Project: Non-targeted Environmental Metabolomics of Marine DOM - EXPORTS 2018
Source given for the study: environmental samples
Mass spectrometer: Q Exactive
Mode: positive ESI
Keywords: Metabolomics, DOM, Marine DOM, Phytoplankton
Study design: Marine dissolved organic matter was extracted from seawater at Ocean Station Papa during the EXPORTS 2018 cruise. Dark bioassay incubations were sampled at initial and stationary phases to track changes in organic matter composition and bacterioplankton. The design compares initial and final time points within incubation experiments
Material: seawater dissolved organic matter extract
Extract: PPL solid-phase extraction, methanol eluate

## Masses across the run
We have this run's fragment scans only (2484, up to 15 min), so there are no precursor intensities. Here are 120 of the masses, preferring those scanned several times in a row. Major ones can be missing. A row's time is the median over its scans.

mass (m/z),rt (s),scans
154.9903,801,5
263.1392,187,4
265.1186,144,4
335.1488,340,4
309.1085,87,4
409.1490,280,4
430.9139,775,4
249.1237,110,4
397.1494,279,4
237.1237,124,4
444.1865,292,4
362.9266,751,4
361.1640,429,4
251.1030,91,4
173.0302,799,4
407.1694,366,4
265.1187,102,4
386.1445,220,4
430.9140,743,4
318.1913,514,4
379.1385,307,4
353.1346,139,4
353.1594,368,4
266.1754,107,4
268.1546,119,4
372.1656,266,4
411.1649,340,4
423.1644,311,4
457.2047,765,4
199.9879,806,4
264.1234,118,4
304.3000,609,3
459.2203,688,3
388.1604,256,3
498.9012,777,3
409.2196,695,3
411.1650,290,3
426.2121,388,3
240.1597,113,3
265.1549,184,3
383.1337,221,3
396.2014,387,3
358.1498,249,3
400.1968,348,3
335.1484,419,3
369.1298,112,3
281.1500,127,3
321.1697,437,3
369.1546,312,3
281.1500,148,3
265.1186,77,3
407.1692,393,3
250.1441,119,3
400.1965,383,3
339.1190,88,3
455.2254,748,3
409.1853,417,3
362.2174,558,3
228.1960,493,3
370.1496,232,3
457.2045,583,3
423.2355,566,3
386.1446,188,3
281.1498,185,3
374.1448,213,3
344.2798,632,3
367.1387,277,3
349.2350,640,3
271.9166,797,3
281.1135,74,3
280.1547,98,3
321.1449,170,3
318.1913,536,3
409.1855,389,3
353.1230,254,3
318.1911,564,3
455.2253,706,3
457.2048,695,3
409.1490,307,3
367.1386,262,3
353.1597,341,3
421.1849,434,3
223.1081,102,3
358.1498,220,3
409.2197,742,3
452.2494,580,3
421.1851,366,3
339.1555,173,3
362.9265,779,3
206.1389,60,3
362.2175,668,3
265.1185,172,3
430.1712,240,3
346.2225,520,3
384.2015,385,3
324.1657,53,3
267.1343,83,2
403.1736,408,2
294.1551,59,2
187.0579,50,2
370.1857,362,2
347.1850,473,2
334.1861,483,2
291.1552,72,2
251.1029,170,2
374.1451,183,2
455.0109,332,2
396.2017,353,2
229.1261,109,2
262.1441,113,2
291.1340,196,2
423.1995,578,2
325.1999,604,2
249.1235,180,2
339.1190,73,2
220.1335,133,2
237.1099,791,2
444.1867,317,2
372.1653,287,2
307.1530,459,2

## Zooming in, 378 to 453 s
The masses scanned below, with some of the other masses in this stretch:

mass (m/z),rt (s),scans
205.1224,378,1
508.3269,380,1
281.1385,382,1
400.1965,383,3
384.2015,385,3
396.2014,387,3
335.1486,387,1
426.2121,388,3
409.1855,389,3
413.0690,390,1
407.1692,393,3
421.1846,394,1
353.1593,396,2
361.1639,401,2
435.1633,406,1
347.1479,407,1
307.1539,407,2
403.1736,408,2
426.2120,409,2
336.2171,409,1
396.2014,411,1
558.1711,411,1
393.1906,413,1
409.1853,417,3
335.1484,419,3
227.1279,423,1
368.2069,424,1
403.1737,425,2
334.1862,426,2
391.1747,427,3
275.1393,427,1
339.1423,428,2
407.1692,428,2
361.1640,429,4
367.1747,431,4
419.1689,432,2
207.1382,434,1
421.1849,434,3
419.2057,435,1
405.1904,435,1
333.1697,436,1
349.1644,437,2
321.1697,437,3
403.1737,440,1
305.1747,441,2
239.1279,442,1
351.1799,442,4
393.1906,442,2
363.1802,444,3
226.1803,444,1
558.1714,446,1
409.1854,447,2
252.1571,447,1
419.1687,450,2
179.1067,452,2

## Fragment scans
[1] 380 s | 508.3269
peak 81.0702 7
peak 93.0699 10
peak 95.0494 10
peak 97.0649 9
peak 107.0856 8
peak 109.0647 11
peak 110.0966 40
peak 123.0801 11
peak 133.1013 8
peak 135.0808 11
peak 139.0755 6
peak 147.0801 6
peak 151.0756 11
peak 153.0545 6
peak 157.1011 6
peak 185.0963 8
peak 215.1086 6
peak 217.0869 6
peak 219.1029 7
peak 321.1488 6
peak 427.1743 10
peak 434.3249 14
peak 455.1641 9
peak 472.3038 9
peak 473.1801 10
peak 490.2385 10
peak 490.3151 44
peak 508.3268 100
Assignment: Ion formula C28H46NO7+; adduct and structure open. (p = 0.95).
Assigned peaks:
508.3268 = precursor
217.0869 = C13H13O3+
185.0963 = C13H13O+
157.1011 = C12H13+
153.0545 = C8H9O3+
151.0756 = C9H11O2+
147.0801 = C10H11O+
139.0755 = C8H11O2+
135.0808 = C9H11O+
133.1013 = C10H13+
110.0966 = C7H12N+
109.0647 = C7H9O+
107.0856 = C8H11+
97.0649 = C6H9O+
95.0494 = C6H7O+
93.0699 = C7H9+
81.0702 = C6H9+
Ranked candidates:
Hemibrevetoxin B, C=CC=CCCC1OC2CCC3(C)OC4C(O)CC(CC(=C)C=O)OC4CC3OC2CCC1(C)O as [M+NH4]+ (0.06)
Borrelidin J, CC(CC(C)CC(C)C(O)C(C#N)=CC=CCC(O)C1CCCC1C(=O)O)CC(C)C(O)CC(=O)O as [M+H]+ (0.05)
none of these (0.89)

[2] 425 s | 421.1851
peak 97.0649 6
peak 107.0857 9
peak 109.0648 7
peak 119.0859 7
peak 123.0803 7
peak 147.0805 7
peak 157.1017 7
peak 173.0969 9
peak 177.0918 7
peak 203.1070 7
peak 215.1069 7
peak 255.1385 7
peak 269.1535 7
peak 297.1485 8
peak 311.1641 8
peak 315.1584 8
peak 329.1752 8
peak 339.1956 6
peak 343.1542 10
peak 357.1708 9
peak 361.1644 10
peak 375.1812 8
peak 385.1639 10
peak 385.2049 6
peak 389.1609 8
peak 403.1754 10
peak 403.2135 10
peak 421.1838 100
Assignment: Best ion formula, uncertain: C22H29O8+. (p = 0.57).
Assigned peaks:
421.1838 = precursor
403.1754 = C22H27O7+ (loss of H2O)
385.1639 = C22H25O6+ (loss of 2 H2O)
375.1812 = C21H27O6+ (loss of CH2O2)
361.1644 = C20H25O6+ (loss of C2H4O2)
357.1708 = C21H25O5+ (loss of CH2O2 + H2O)
343.1542 = C20H23O5+ (loss of C2H6O3)
329.1752 = C20H25O4+ (loss of C2H4O4)
315.1584 = C19H23O4+
311.1641 = C20H23O3+
297.1485 = C19H21O3+
269.1535 = C18H21O2+
255.1385 = C17H19O2+
215.1069 = C14H15O2+
203.1070 = C13H15O2+
177.0918 = C11H13O2+
173.0969 = C12H13O+
157.1017 = C12H13+
147.0805 = C10H11O+
119.0859 = C9H11+
109.0648 = C7H9O+
107.0857 = C8H11+
97.0649 = C6H9O+

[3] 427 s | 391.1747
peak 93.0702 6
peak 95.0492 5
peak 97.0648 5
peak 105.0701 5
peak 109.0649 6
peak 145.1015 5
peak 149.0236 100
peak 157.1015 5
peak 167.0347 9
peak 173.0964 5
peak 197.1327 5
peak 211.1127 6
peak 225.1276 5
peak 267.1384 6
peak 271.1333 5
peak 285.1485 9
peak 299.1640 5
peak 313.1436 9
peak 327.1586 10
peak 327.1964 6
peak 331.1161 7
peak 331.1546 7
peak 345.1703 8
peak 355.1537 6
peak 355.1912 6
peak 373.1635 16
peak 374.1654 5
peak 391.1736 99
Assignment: Likely formula C21H26O7 ([M+H]+, ion C21H27O7+). (p = 0.79).
Assigned peaks:
391.1736 = precursor
355.1537 = C21H23O5+ (loss of 2 H2O)
345.1703 = C20H25O5+ (loss of CH2O2)
331.1546 = C19H23O5+ (loss of C2H4O2)
327.1586 = C20H23O4+ (loss of CH2O2 + H2O)
313.1436 = C19H21O4+ (loss of C2H6O3)
299.1640 = C19H23O3+ (loss of C2H4O4)
285.1485 = C18H21O3+
271.1333 = C17H19O3+
267.1384 = C18H19O2+
225.1276 = C16H17O+
211.1127 = C15H15O+
197.1327 = C15H17+
173.0964 = C12H13O+
167.0347 = C8H7O4+
157.1015 = C12H13+
149.0236 = C8H5O3+
145.1015 = C11H13+
109.0649 = C7H9O+
105.0701 = C8H9+
97.0648 = C6H9O+
95.0492 = C6H7O+
93.0702 = C7H9+

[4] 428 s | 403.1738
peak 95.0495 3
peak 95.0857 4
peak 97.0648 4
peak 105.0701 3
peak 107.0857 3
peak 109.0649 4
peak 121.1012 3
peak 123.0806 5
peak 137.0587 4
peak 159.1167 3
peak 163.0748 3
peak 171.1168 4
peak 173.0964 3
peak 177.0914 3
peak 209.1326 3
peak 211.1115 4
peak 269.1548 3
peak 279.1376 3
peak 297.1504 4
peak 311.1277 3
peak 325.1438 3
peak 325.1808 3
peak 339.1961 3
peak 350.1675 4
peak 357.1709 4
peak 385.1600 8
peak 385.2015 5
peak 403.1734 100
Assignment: Best ion formula, uncertain: C20H28NaO7+. This scan alone may not settle the call. (p = 0.85).
Assigned peaks:
403.1734 = precursor
325.1438 = C20H21O4+
311.1277 = C19H19O4+
279.1376 = C19H19O2+
211.1115 = C15H15O+
209.1326 = C16H17+
177.0914 = C11H13O2+
173.0964 = C12H13O+
171.1168 = C13H15+
163.0748 = C10H11O2+
159.1167 = C12H15+
121.1012 = C9H13+
109.0649 = C7H9O+
107.0857 = C8H11+
105.0701 = C8H9+
97.0648 = C6H9O+
95.0857 = C7H11+
95.0495 = C6H7O+

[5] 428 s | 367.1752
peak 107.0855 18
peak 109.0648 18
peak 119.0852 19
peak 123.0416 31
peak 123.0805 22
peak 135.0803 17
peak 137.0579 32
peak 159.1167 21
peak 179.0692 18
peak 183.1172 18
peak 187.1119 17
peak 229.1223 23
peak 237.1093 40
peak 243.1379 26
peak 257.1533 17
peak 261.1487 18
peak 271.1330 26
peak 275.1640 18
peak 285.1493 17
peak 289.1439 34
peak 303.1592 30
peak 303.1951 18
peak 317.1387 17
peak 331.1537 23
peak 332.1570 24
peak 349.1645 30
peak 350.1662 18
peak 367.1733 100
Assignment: Best ion formula, uncertain: C19H27O7+. (p = 0.79).
Assigned peaks:
367.1733 = precursor
349.1645 = C19H25O6+ (loss of H2O)
331.1537 = C19H23O5+ (loss of 2 H2O)
317.1387 = C18H21O5+
303.1592 = C18H23O4+ (loss of CH2O2 + H2O)
289.1439 = C17H21O4+ (loss of C2H6O3)
285.1493 = C18H21O3+
275.1640 = C17H23O3+ (loss of C2H4O4)
271.1330 = C17H19O3+
261.1487 = C16H21O3+
257.1533 = C17H21O2+
243.1379 = C16H19O2+
229.1223 = C15H17O2+
187.1119 = C13H15O+
183.1172 = C14H15+
159.1167 = C12H15+
135.0803 = C9H11O+
119.0852 = C9H11+
109.0648 = C7H9O+
107.0855 = C8H11+

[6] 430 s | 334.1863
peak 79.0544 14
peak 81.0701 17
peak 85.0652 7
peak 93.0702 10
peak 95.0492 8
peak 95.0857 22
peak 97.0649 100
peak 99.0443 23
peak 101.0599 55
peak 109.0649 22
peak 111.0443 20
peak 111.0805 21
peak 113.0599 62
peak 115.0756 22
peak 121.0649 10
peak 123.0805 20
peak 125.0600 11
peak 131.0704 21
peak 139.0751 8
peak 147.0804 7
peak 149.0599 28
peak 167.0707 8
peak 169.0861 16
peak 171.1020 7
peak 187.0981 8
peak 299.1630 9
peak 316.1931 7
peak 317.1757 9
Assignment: Likely formula C15H24O7 ([M+NH4]+, ion C15H28NO7+). (p = 0.88).
Assigned peaks:
171.1020 = C9H15O3+
169.0861 = C9H13O3+
167.0707 = C9H11O3+
149.0599 = C9H9O2+
147.0804 = C10H11O+
139.0751 = C8H11O2+
131.0704 = C6H11O3+
125.0600 = C7H9O2+
121.0649 = C8H9O+
115.0756 = C6H11O2+
113.0599 = C6H9O2+
111.0805 = C7H11O+
111.0443 = C6H7O2+
109.0649 = C7H9O+
101.0599 = C5H9O2+
99.0443 = C5H7O2+
97.0649 = C6H9O+
95.0857 = C7H11+
95.0492 = C6H7O+
93.0702 = C7H9+
85.0652 = C5H9O+
81.0701 = C6H9+
79.0544 = C6H7+
Ranked candidates for C15H24O7 [M+NH4]+:
CC1(C)OCC(C2OC(C)(C)OC2C2OC(C)(C)OC2=O)O1 (0.11)
none of these (0.89)

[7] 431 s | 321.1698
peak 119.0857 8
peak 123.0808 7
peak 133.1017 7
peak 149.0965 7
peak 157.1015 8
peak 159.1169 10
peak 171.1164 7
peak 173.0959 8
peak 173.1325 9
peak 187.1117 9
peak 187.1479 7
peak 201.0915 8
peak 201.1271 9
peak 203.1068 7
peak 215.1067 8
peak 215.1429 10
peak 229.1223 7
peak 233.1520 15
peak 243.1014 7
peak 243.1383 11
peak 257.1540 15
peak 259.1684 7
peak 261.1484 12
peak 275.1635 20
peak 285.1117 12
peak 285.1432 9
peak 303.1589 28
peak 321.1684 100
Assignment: Likely formula C18H24O5 ([M+H]+, ion C18H25O5+). (p = 0.83).
Assigned peaks:
321.1684 = precursor
303.1589 = C18H23O4+ (loss of H2O)
275.1635 = C17H23O3+ (loss of CH2O2)
261.1484 = C16H21O3+ (loss of C2H4O2)
257.1540 = C17H21O2+ (loss of CH2O2 + H2O)
243.1383 = C16H19O2+ (loss of C2H6O3)
243.1014 = C15H15O3+
229.1223 = C15H17O2+ (loss of C3H8O3)
215.1429 = C15H19O+
215.1067 = C14H15O2+
203.1068 = C13H15O2+
201.1271 = C14H17O+
201.0915 = C13H13O2+
187.1479 = C14H19+
187.1117 = C13H15O+
173.1325 = C13H17+
173.0959 = C12H13O+
171.1164 = C13H15+
159.1169 = C12H15+
157.1015 = C12H13+
149.0965 = C10H13O+
133.1017 = C10H13+
119.0857 = C9H11+

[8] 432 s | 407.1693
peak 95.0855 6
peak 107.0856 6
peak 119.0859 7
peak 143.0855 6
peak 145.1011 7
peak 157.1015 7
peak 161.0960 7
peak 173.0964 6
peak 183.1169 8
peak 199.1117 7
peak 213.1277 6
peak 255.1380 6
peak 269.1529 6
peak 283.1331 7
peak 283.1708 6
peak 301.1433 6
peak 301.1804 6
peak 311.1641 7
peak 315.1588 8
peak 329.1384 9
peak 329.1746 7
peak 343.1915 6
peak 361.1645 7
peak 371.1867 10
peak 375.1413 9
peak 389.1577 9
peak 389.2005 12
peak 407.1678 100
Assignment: Likely formula C21H26O8 ([M+H]+, ion C21H27O8+). This scan alone may not settle the call. (p = 0.77).
Assigned peaks:
407.1678 = precursor
361.1645 = C20H25O6+ (loss of CH2O2)
329.1746 = C20H25O4+ (loss of CH2O4)
329.1384 = C19H21O5+ (loss of C2H6O3)
315.1588 = C19H23O4+ (loss of C2H4O4)
311.1641 = C20H23O3+ (loss of CH4O5)
301.1804 = C19H25O3+
301.1433 = C18H21O4+
283.1331 = C18H19O3+
269.1529 = C18H21O2+
255.1380 = C17H19O2+
213.1277 = C15H17O+
199.1117 = C14H15O+
183.1169 = C14H15+
173.0964 = C12H13O+
161.0960 = C11H13O+
157.1015 = C12H13+
145.1011 = C11H13+
143.0855 = C11H11+
119.0859 = C9H11+
107.0856 = C8H11+
95.0855 = C7H11+

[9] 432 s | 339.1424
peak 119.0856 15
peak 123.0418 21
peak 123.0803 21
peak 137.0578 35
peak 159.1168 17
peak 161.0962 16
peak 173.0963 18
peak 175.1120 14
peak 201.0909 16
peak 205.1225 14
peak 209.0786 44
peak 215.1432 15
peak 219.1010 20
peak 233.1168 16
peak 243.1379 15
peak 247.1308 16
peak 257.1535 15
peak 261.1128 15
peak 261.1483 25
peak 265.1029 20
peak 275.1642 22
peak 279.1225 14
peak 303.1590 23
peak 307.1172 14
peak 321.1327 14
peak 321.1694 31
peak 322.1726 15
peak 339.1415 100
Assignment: Best ion formula, uncertain: C15H24NaO7+. This scan alone may not settle the call. (p = 0.74).
Assigned peaks:
339.1415 = precursor
279.1225 = C15H19O5+
261.1128 = C15H17O4+
247.1308 = C13H20NaO3+ (loss of C2H4O4)
233.1168 = C14H17O3+
219.1010 = C13H15O3+
209.0786 = C9H14NaO4+
205.1225 = C13H17O2+
201.0909 = C13H13O2+
175.1120 = C12H15O+
173.0963 = C12H13O+
161.0962 = C11H13O+
159.1168 = C12H15+
137.0578 = C6H10NaO2+
123.0418 = C5H8NaO2+
119.0856 = C9H11+

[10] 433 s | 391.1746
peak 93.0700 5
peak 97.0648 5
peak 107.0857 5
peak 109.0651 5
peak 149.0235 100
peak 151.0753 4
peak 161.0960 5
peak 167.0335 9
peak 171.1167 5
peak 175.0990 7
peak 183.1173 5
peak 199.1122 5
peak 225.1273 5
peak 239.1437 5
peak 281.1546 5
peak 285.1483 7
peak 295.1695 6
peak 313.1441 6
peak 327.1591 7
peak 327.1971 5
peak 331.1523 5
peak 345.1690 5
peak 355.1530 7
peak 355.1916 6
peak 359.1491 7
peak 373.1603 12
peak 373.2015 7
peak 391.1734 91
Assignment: Likely formula C21H26O7 ([M+H]+, ion C21H27O7+). (p = 0.79).
Assigned peaks:
391.1734 = precursor
359.1491 = C20H23O6+ (loss of CH4O)
345.1690 = C20H25O5+ (loss of CH2O2)
327.1591 = C20H23O4+ (loss of CH2O2 + H2O)
313.1441 = C19H21O4+ (loss of C2H6O3)
295.1695 = C20H23O2+ (loss of CH4O5)
285.1483 = C18H21O3+
281.1546 = C19H21O2+
239.1437 = C17H19O+
225.1273 = C16H17O+
199.1122 = C14H15O+
183.1173 = C14H15+
171.1167 = C13H15+
167.0335 = C8H7O4+
161.0960 = C11H13O+
151.0753 = C9H11O2+
149.0235 = C8H5O3+
109.0651 = C7H9O+
107.0857 = C8H11+
97.0648 = C6H9O+
93.0700 = C7H9+

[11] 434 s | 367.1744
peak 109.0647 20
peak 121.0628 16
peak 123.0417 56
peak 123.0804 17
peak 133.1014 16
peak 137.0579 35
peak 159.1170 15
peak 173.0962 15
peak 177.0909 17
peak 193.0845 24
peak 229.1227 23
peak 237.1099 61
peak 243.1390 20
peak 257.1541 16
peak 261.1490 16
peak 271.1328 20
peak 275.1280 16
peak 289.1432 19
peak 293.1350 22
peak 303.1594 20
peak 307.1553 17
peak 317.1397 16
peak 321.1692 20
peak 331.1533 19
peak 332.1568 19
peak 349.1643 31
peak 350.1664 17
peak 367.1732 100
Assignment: Likely formula C19H26O7 ([M+H]+, ion C19H27O7+). This scan alone may not settle the call. (p = 0.86).
Assigned peaks:
367.1732 = precursor
349.1643 = C19H25O6+ (loss of H2O)
331.1533 = C19H23O5+ (loss of 2 H2O)
321.1692 = C18H25O5+ (loss of CH2O2)
303.1594 = C18H23O4+ (loss of CH2O2 + H2O)
289.1432 = C17H21O4+ (loss of C2H6O3)
275.1280 = C16H19O4+ (loss of C3H8O3)
271.1328 = C17H19O3+
261.1490 = C16H21O3+
257.1541 = C17H21O2+
243.1390 = C16H19O2+
229.1227 = C15H17O2+
177.0909 = C11H13O2+
173.0962 = C12H13O+
159.1170 = C12H15+
133.1014 = C10H13+
109.0647 = C7H9O+

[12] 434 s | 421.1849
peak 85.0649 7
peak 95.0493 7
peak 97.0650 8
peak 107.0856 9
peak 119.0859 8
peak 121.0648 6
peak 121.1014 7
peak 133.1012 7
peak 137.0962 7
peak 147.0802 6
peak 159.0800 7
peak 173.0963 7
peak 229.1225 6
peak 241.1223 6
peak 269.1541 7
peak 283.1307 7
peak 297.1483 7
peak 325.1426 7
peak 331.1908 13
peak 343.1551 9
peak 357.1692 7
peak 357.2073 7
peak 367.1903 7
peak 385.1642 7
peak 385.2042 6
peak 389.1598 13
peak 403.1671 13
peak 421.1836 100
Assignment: Likely formula C22H28O8 ([M+H]+, ion C22H29O8+). This scan alone may not settle the call. (p = 0.74).
Assigned peaks:
421.1836 = precursor
389.1598 = C21H25O7+ (loss of CH4O)
385.1642 = C22H25O6+ (loss of 2 H2O)
357.1692 = C21H25O5+ (loss of CH2O2 + H2O)
343.1551 = C20H23O5+ (loss of C2H6O3)
331.1908 = C20H27O4+ (loss of C2H2O4)
325.1426 = C20H21O4+
297.1483 = C19H21O3+
269.1541 = C18H21O2+
241.1223 = C16H17O2+
229.1225 = C15H17O2+
173.0963 = C12H13O+
159.0800 = C11H11O+
147.0802 = C10H11O+
137.0962 = C9H13O+
133.1012 = C10H13+
121.1014 = C9H13+
121.0648 = C8H9O+
119.0859 = C9H11+
107.0856 = C8H11+
97.0650 = C6H9O+
95.0493 = C6H7O+
85.0649 = C5H9O+

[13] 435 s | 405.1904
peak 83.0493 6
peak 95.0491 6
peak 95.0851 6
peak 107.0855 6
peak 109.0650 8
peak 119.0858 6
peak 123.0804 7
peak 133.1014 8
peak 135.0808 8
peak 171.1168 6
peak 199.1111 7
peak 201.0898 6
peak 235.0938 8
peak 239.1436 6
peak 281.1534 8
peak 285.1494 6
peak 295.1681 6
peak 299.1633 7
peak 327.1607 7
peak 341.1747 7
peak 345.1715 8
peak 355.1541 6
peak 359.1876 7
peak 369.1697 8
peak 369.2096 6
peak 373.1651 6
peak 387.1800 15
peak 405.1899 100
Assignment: Likely formula C22H28O7 ([M+H]+, ion C22H29O7+). (p = 0.83).
Assigned peaks:
405.1899 = precursor
387.1800 = C22H27O6+ (loss of H2O)
373.1651 = C21H25O6+ (loss of CH4O)
369.1697 = C22H25O5+ (loss of 2 H2O)
355.1541 = C21H23O5+
341.1747 = C21H25O4+ (loss of CH2O2 + H2O)
285.1494 = C18H21O3+
281.1534 = C19H21O2+
239.1436 = C17H19O+
199.1111 = C14H15O+
171.1168 = C13H15+
135.0808 = C9H11O+
133.1014 = C10H13+
119.0858 = C9H11+
109.0650 = C7H9O+
107.0855 = C8H11+
95.0851 = C7H11+
95.0491 = C6H7O+
83.0493 = C5H7O+

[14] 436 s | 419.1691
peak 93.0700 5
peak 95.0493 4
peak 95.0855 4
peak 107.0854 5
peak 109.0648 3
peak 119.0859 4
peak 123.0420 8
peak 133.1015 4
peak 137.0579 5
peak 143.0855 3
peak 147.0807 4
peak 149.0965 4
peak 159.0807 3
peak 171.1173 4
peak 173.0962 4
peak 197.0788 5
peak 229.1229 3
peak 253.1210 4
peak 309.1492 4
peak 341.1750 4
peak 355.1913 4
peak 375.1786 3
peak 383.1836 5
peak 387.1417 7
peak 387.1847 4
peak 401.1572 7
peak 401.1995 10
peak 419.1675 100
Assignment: Best ion formula, uncertain: C20H28NaO8+. This scan alone may not settle the call. (p = 0.69).
Assigned peaks:
419.1675 = precursor
401.1572 = C20H26NaO7+ (loss of H2O)
387.1417 = C19H24NaO7+ (loss of CH4O)
375.1786 = C19H28NaO6+ (loss of CO2)
253.1210 = C15H18NaO2+
229.1229 = C15H17O2+
197.0788 = C8H14NaO4+
173.0962 = C12H13O+
171.1173 = C13H15+
159.0807 = C11H11O+
149.0965 = C10H13O+
147.0807 = C10H11O+
143.0855 = C11H11+
137.0579 = C6H10NaO2+
133.1015 = C10H13+
123.0420 = C5H8NaO2+
119.0859 = C9H11+
109.0648 = C7H9O+
107.0854 = C8H11+
95.0855 = C7H11+
95.0493 = C6H7O+
93.0700 = C7H9+

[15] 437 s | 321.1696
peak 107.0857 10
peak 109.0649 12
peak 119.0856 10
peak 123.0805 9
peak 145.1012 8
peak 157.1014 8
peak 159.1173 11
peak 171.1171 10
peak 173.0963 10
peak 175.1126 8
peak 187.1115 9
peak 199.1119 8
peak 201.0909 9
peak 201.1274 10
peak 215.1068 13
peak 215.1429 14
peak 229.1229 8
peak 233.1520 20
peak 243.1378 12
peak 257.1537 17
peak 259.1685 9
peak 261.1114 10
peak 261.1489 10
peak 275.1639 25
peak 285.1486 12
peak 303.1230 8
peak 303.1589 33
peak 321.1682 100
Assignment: Likely formula C18H24O5 ([M+H]+, ion C18H25O5+). (p = 0.90).
Assigned peaks:
321.1682 = precursor
303.1589 = C18H23O4+ (loss of H2O)
285.1486 = C18H21O3+ (loss of 2 H2O)
275.1639 = C17H23O3+ (loss of CH2O2)
261.1489 = C16H21O3+ (loss of C2H4O2)
261.1114 = C15H17O4+ (loss of C3H8O)
259.1685 = C17H23O2+ (loss of CH2O3)
257.1537 = C17H21O2+ (loss of CH2O2 + H2O)
243.1378 = C16H19O2+ (loss of C2H6O3)
229.1229 = C15H17O2+ (loss of C3H8O3)
215.1429 = C15H19O+
215.1068 = C14H15O2+
201.1274 = C14H17O+
201.0909 = C13H13O2+
199.1119 = C14H15O+
187.1115 = C13H15O+
175.1126 = C12H15O+
173.0963 = C12H13O+
171.1171 = C13H15+
159.1173 = C12H15+
157.1014 = C12H13+
145.1012 = C11H13+
119.0856 = C9H11+
109.0649 = C7H9O+
107.0857 = C8H11+

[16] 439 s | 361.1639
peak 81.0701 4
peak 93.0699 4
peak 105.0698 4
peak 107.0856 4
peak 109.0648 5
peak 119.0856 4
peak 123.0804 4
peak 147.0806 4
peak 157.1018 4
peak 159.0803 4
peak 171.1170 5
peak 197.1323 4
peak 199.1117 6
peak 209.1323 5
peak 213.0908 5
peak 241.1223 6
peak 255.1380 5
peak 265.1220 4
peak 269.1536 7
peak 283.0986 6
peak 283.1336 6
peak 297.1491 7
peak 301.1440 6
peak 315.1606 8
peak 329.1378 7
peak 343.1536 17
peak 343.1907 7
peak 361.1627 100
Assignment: Best ion formula, uncertain: C20H25O6+. (p = 0.78).
Assigned peaks:
361.1627 = precursor
343.1536 = C20H23O5+ (loss of H2O)
329.1378 = C19H21O5+ (loss of CH4O)
301.1440 = C18H21O4+ (loss of C2H4O2)
297.1491 = C19H21O3+ (loss of CH2O2 + H2O)
283.1336 = C18H19O3+ (loss of C2H6O3)
269.1536 = C18H21O2+ (loss of C2H4O4)
265.1220 = C18H17O2+
255.1380 = C17H19O2+
241.1223 = C16H17O2+
213.0908 = C14H13O2+
209.1323 = C16H17+
199.1117 = C14H15O+
197.1323 = C15H17+
171.1170 = C13H15+
159.0803 = C11H11O+
157.1018 = C12H13+
147.0806 = C10H11O+
119.0856 = C9H11+
109.0648 = C7H9O+
107.0856 = C8H11+
105.0698 = C8H9+
93.0699 = C7H9+
81.0701 = C6H9+

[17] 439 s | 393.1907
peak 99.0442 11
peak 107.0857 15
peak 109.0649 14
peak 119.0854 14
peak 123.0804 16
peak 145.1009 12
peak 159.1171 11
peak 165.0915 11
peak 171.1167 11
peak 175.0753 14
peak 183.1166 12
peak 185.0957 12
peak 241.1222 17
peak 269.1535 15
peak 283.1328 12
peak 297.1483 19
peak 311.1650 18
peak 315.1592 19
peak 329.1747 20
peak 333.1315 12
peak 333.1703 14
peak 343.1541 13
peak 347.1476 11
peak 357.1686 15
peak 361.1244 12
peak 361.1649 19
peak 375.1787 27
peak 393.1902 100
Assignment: Likely formula C21H28O7 ([M+H]+, ion C21H29O7+). (p = 0.84). Class: Prenol lipids.
Assigned peaks:
393.1902 = precursor
361.1649 = C20H25O6+ (loss of CH4O)
343.1541 = C20H23O5+
333.1703 = C19H25O5+ (loss of C2H4O2)
329.1747 = C20H25O4+ (loss of CH2O2 + H2O)
315.1592 = C19H23O4+ (loss of C2H6O3)
311.1650 = C20H23O3+
297.1483 = C19H21O3+
283.1328 = C18H19O3+
269.1535 = C18H21O2+
241.1222 = C16H17O2+
185.0957 = C13H13O+
183.1166 = C14H15+
175.0753 = C11H11O2+
171.1167 = C13H15+
165.0915 = C10H13O2+
159.1171 = C12H15+
145.1009 = C11H13+
119.0854 = C9H11+
109.0649 = C7H9O+
107.0857 = C8H11+
99.0442 = C5H7O2+
Ranked candidates for C21H28O7 [M+H]+:
COC1=C(C)C2CC(=O)OC3C(O)C4C(C)CC(O)C(=O)C4(C)C(C1=O)C23C (0.07)
Picrasin G, COC1=C(C)C2(O)CC(=O)OC3CC4C(C)CC(O)C(=O)C4(C)C(C1=O)C32C (0.04)
none of these (0.89)

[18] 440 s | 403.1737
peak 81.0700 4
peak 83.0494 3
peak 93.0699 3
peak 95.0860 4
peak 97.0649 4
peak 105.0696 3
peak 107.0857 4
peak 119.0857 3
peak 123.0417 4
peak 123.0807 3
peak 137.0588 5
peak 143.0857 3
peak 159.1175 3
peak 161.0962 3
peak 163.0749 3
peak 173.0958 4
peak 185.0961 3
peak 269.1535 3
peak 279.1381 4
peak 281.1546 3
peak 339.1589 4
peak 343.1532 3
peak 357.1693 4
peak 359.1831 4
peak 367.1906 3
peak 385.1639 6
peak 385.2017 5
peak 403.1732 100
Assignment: Best ion formula, uncertain: C20H28NaO7+. This scan alone may not settle the call. (p = 0.69).
Assigned peaks:
403.1732 = precursor
359.1831 = C19H28NaO5+ (loss of CO2)
343.1532 = C20H23O5+
281.1546 = C19H21O2+
279.1381 = C19H19O2+
269.1535 = C18H21O2+
185.0961 = C13H13O+
173.0958 = C12H13O+
163.0749 = C10H11O2+
161.0962 = C11H13O+
159.1175 = C12H15+
143.0857 = C11H11+
137.0588 = C8H9O2+
123.0417 = C5H8NaO2+
119.0857 = C9H11+
107.0857 = C8H11+
105.0696 = C8H9+
97.0649 = C6H9O+
95.0860 = C7H11+
93.0699 = C7H9+
83.0494 = C5H7O+
81.0700 = C6H9+

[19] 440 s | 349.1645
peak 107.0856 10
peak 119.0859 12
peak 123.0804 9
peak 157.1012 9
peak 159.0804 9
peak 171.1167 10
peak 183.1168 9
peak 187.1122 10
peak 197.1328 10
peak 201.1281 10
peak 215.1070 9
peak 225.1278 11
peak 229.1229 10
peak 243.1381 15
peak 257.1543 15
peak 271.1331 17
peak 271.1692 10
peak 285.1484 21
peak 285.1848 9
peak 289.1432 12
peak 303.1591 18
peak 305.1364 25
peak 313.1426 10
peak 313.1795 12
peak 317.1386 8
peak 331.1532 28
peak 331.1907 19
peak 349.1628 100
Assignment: Ion formula C19H25O6+; adduct and structure open. (p = 1.00).
Assigned peaks:
349.1628 = precursor
317.1386 = C18H21O5+ (loss of CH4O)
303.1591 = C18H23O4+ (loss of CH2O2)
289.1432 = C17H21O4+ (loss of C2H4O2)
285.1484 = C18H21O3+ (loss of CH2O2 + H2O)
271.1692 = C18H23O2+ (loss of CH2O4)
271.1331 = C17H19O3+ (loss of C2H6O3)
257.1543 = C17H21O2+ (loss of C2H4O4)
243.1381 = C16H19O2+
229.1229 = C15H17O2+
225.1278 = C16H17O+
215.1070 = C14H15O2+
201.1281 = C14H17O+
197.1328 = C15H17+
187.1122 = C13H15O+
183.1168 = C14H15+
171.1167 = C13H15+
159.0804 = C11H11O+
157.1012 = C12H13+
119.0859 = C9H11+
107.0856 = C8H11+
Ranked candidates:
CC1CC(=O)C(=O)C2(C)C1CC(=O)C1(C)C3C(=O)OC(C3C)C(O)C21 as [M+H]+ (0.20)
Longilactone, CC1=CC(=O)C(O)C2(C)C1C(O)C1OC(=O)C3C(C)C(O)C(O)C2C13C as [M+H-H2O]+ (0.04)
none of these (0.76)

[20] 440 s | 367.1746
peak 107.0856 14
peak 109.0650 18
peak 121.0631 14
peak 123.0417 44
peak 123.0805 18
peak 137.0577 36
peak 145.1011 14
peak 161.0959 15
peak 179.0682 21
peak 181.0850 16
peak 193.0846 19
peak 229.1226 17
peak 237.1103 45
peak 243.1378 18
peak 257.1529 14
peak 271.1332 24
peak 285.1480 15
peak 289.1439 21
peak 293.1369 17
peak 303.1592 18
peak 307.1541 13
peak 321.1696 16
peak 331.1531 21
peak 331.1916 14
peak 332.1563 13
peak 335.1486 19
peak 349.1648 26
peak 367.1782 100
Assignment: Neutral losses: H2O to 349.1648, CH4O to 335.1486, 2 H2O to 331.1531, CH2O2 + H2O to 303.1592. Low-mass fragments fit 161.0959 C11H13O+, 145.1011 C11H13+, 109.0650 C7H9O+, 107.0856 C8H11+.

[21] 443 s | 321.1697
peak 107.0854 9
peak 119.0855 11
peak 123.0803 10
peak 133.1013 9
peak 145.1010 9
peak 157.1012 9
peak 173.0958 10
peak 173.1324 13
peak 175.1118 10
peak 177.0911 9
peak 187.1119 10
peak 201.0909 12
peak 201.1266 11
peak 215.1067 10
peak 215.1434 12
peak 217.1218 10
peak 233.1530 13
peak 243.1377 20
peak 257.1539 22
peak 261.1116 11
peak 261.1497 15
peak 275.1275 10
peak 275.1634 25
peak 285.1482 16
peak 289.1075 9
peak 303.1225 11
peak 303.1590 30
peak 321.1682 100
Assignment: Likely formula C18H24O5 ([M+H]+, ion C18H25O5+). (p = 0.88).
Assigned peaks:
321.1682 = precursor
303.1590 = C18H23O4+ (loss of H2O)
285.1482 = C18H21O3+ (loss of 2 H2O)
275.1634 = C17H23O3+ (loss of CH2O2)
275.1275 = C16H19O4+ (loss of C2H6O)
261.1116 = C15H17O4+ (loss of C3H8O)
257.1539 = C17H21O2+ (loss of CH2O2 + H2O)
243.1377 = C16H19O2+ (loss of C2H6O3)
233.1530 = C15H21O2+ (loss of C3H4O3)
217.1218 = C14H17O2+
215.1434 = C15H19O+
215.1067 = C14H15O2+
201.1266 = C14H17O+
201.0909 = C13H13O2+
187.1119 = C13H15O+
177.0911 = C11H13O2+
175.1118 = C12H15O+
173.1324 = C13H17+
173.0958 = C12H13O+
157.1012 = C12H13+
145.1010 = C11H13+
133.1013 = C10H13+
119.0855 = C9H11+
107.0854 = C8H11+

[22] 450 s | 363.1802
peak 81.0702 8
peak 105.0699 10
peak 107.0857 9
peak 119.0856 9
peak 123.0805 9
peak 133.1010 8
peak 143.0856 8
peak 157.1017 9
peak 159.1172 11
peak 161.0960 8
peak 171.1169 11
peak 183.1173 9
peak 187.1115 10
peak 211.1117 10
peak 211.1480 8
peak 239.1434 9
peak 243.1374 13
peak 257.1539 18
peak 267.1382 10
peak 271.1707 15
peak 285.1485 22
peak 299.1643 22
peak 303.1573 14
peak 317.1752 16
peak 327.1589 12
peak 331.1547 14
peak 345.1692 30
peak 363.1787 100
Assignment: Ion formula C20H27O6+; adduct and structure open. This scan alone may not settle the call. (p = 0.97).
Assigned peaks:
363.1787 = precursor
345.1692 = C20H25O5+ (loss of H2O)
331.1547 = C19H23O5+ (loss of CH4O)
327.1589 = C20H23O4+ (loss of 2 H2O)
317.1752 = C19H25O4+ (loss of CH2O2)
299.1643 = C19H23O3+ (loss of CH2O2 + H2O)
285.1485 = C18H21O3+ (loss of C2H6O3)
267.1382 = C18H19O2+
257.1539 = C17H21O2+
243.1374 = C16H19O2+
239.1434 = C17H19O+
211.1480 = C16H19+
211.1117 = C15H15O+
187.1115 = C13H15O+
183.1173 = C14H15+
171.1169 = C13H15+
161.0960 = C11H13O+
159.1172 = C12H15+
157.1017 = C12H13+
143.0856 = C11H11+
133.1010 = C10H13+
119.0856 = C9H11+
107.0857 = C8H11+
105.0699 = C8H9+
81.0702 = C6H9+

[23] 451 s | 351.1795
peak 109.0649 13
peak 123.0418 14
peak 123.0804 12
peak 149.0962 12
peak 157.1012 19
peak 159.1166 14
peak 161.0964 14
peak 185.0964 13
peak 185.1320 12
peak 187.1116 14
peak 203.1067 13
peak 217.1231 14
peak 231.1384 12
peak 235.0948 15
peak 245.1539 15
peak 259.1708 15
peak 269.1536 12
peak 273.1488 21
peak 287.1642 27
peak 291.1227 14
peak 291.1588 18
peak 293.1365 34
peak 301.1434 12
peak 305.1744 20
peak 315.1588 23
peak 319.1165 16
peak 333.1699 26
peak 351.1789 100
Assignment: Likely formula C19H26O6 ([M+H]+, ion C19H27O6+). (p = 0.91).
Assigned peaks:
351.1789 = precursor
333.1699 = C19H25O5+ (loss of H2O)
315.1588 = C19H23O4+ (loss of 2 H2O)
305.1744 = C18H25O4+ (loss of CH2O2)
301.1434 = C18H21O4+
291.1588 = C17H23O4+ (loss of C2H4O2)
291.1227 = C16H19O5+ (loss of C3H8O)
287.1642 = C18H23O3+ (loss of CH2O2 + H2O)
273.1488 = C17H21O3+ (loss of C2H6O3)
269.1536 = C18H21O2+
245.1539 = C16H21O2+
231.1384 = C15H19O2+
217.1231 = C14H17O2+
203.1067 = C13H15O2+
187.1116 = C13H15O+
185.1320 = C14H17+
185.0964 = C13H13O+
161.0964 = C11H13O+
159.1166 = C12H15+
157.1012 = C12H13+
149.0962 = C10H13O+
109.0649 = C7H9O+

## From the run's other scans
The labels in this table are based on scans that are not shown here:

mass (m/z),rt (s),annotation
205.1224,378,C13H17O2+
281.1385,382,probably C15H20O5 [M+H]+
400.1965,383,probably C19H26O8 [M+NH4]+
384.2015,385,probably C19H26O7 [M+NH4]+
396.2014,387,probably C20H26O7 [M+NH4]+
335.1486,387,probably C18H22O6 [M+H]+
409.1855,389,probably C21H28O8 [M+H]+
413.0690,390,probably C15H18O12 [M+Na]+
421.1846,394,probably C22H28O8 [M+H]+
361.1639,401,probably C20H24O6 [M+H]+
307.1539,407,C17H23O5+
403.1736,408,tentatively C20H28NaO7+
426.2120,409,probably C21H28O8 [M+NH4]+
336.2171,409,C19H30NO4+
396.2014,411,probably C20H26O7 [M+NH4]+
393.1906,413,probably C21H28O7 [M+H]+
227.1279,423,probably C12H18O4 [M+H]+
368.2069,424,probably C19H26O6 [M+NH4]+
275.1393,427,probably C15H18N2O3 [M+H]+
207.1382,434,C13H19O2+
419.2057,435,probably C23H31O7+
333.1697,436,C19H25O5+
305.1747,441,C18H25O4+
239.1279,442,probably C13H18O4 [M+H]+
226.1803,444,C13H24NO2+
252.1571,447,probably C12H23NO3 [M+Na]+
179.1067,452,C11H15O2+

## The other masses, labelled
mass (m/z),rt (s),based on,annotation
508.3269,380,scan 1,C28H46NO7+
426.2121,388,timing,probably [M+NH4]+ of the molecule that gives 409.1855 (C21H28O8)
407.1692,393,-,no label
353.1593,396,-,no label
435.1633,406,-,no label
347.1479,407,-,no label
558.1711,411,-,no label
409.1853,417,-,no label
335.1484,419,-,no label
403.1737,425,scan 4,tentatively C20H28NaO7+
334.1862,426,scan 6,probably C15H24O7 [M+NH4]+
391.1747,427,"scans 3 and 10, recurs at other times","probably C21H26O7 [M+H]+ (perhaps background, or a peak's tail)"
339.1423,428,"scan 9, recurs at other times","tentatively C15H24NaO7+ (perhaps background, or a peak's tail)"
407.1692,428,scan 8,probably C21H26O8 [M+H]+
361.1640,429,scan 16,tentatively C20H25O6+
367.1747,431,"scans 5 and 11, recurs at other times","probably C19H26O7 [M+H]+ (perhaps background, or a peak's tail)"
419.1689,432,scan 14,tentatively C20H28NaO8+
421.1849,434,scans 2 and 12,probably C22H28O8 [M+H]+
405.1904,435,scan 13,probably C22H28O7 [M+H]+
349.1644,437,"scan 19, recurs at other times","C19H25O6+ (perhaps background, or a peak's tail)"
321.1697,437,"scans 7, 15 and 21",probably C18H24O5 [M+H]+
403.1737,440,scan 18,tentatively C20H28NaO7+
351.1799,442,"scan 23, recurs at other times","probably C19H26O6 [M+H]+ (perhaps background, or a peak's tail)"
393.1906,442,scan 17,probably C21H28O7 [M+H]+
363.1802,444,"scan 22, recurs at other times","probably C20H27O6+ (perhaps background, or a peak's tail)"
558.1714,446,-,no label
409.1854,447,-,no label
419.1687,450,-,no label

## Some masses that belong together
- At 389 s, 2 masses probably come from one molecule, C21H28O8: 409.1855 [M+H]+ and 426.2121 [M+NH4]+.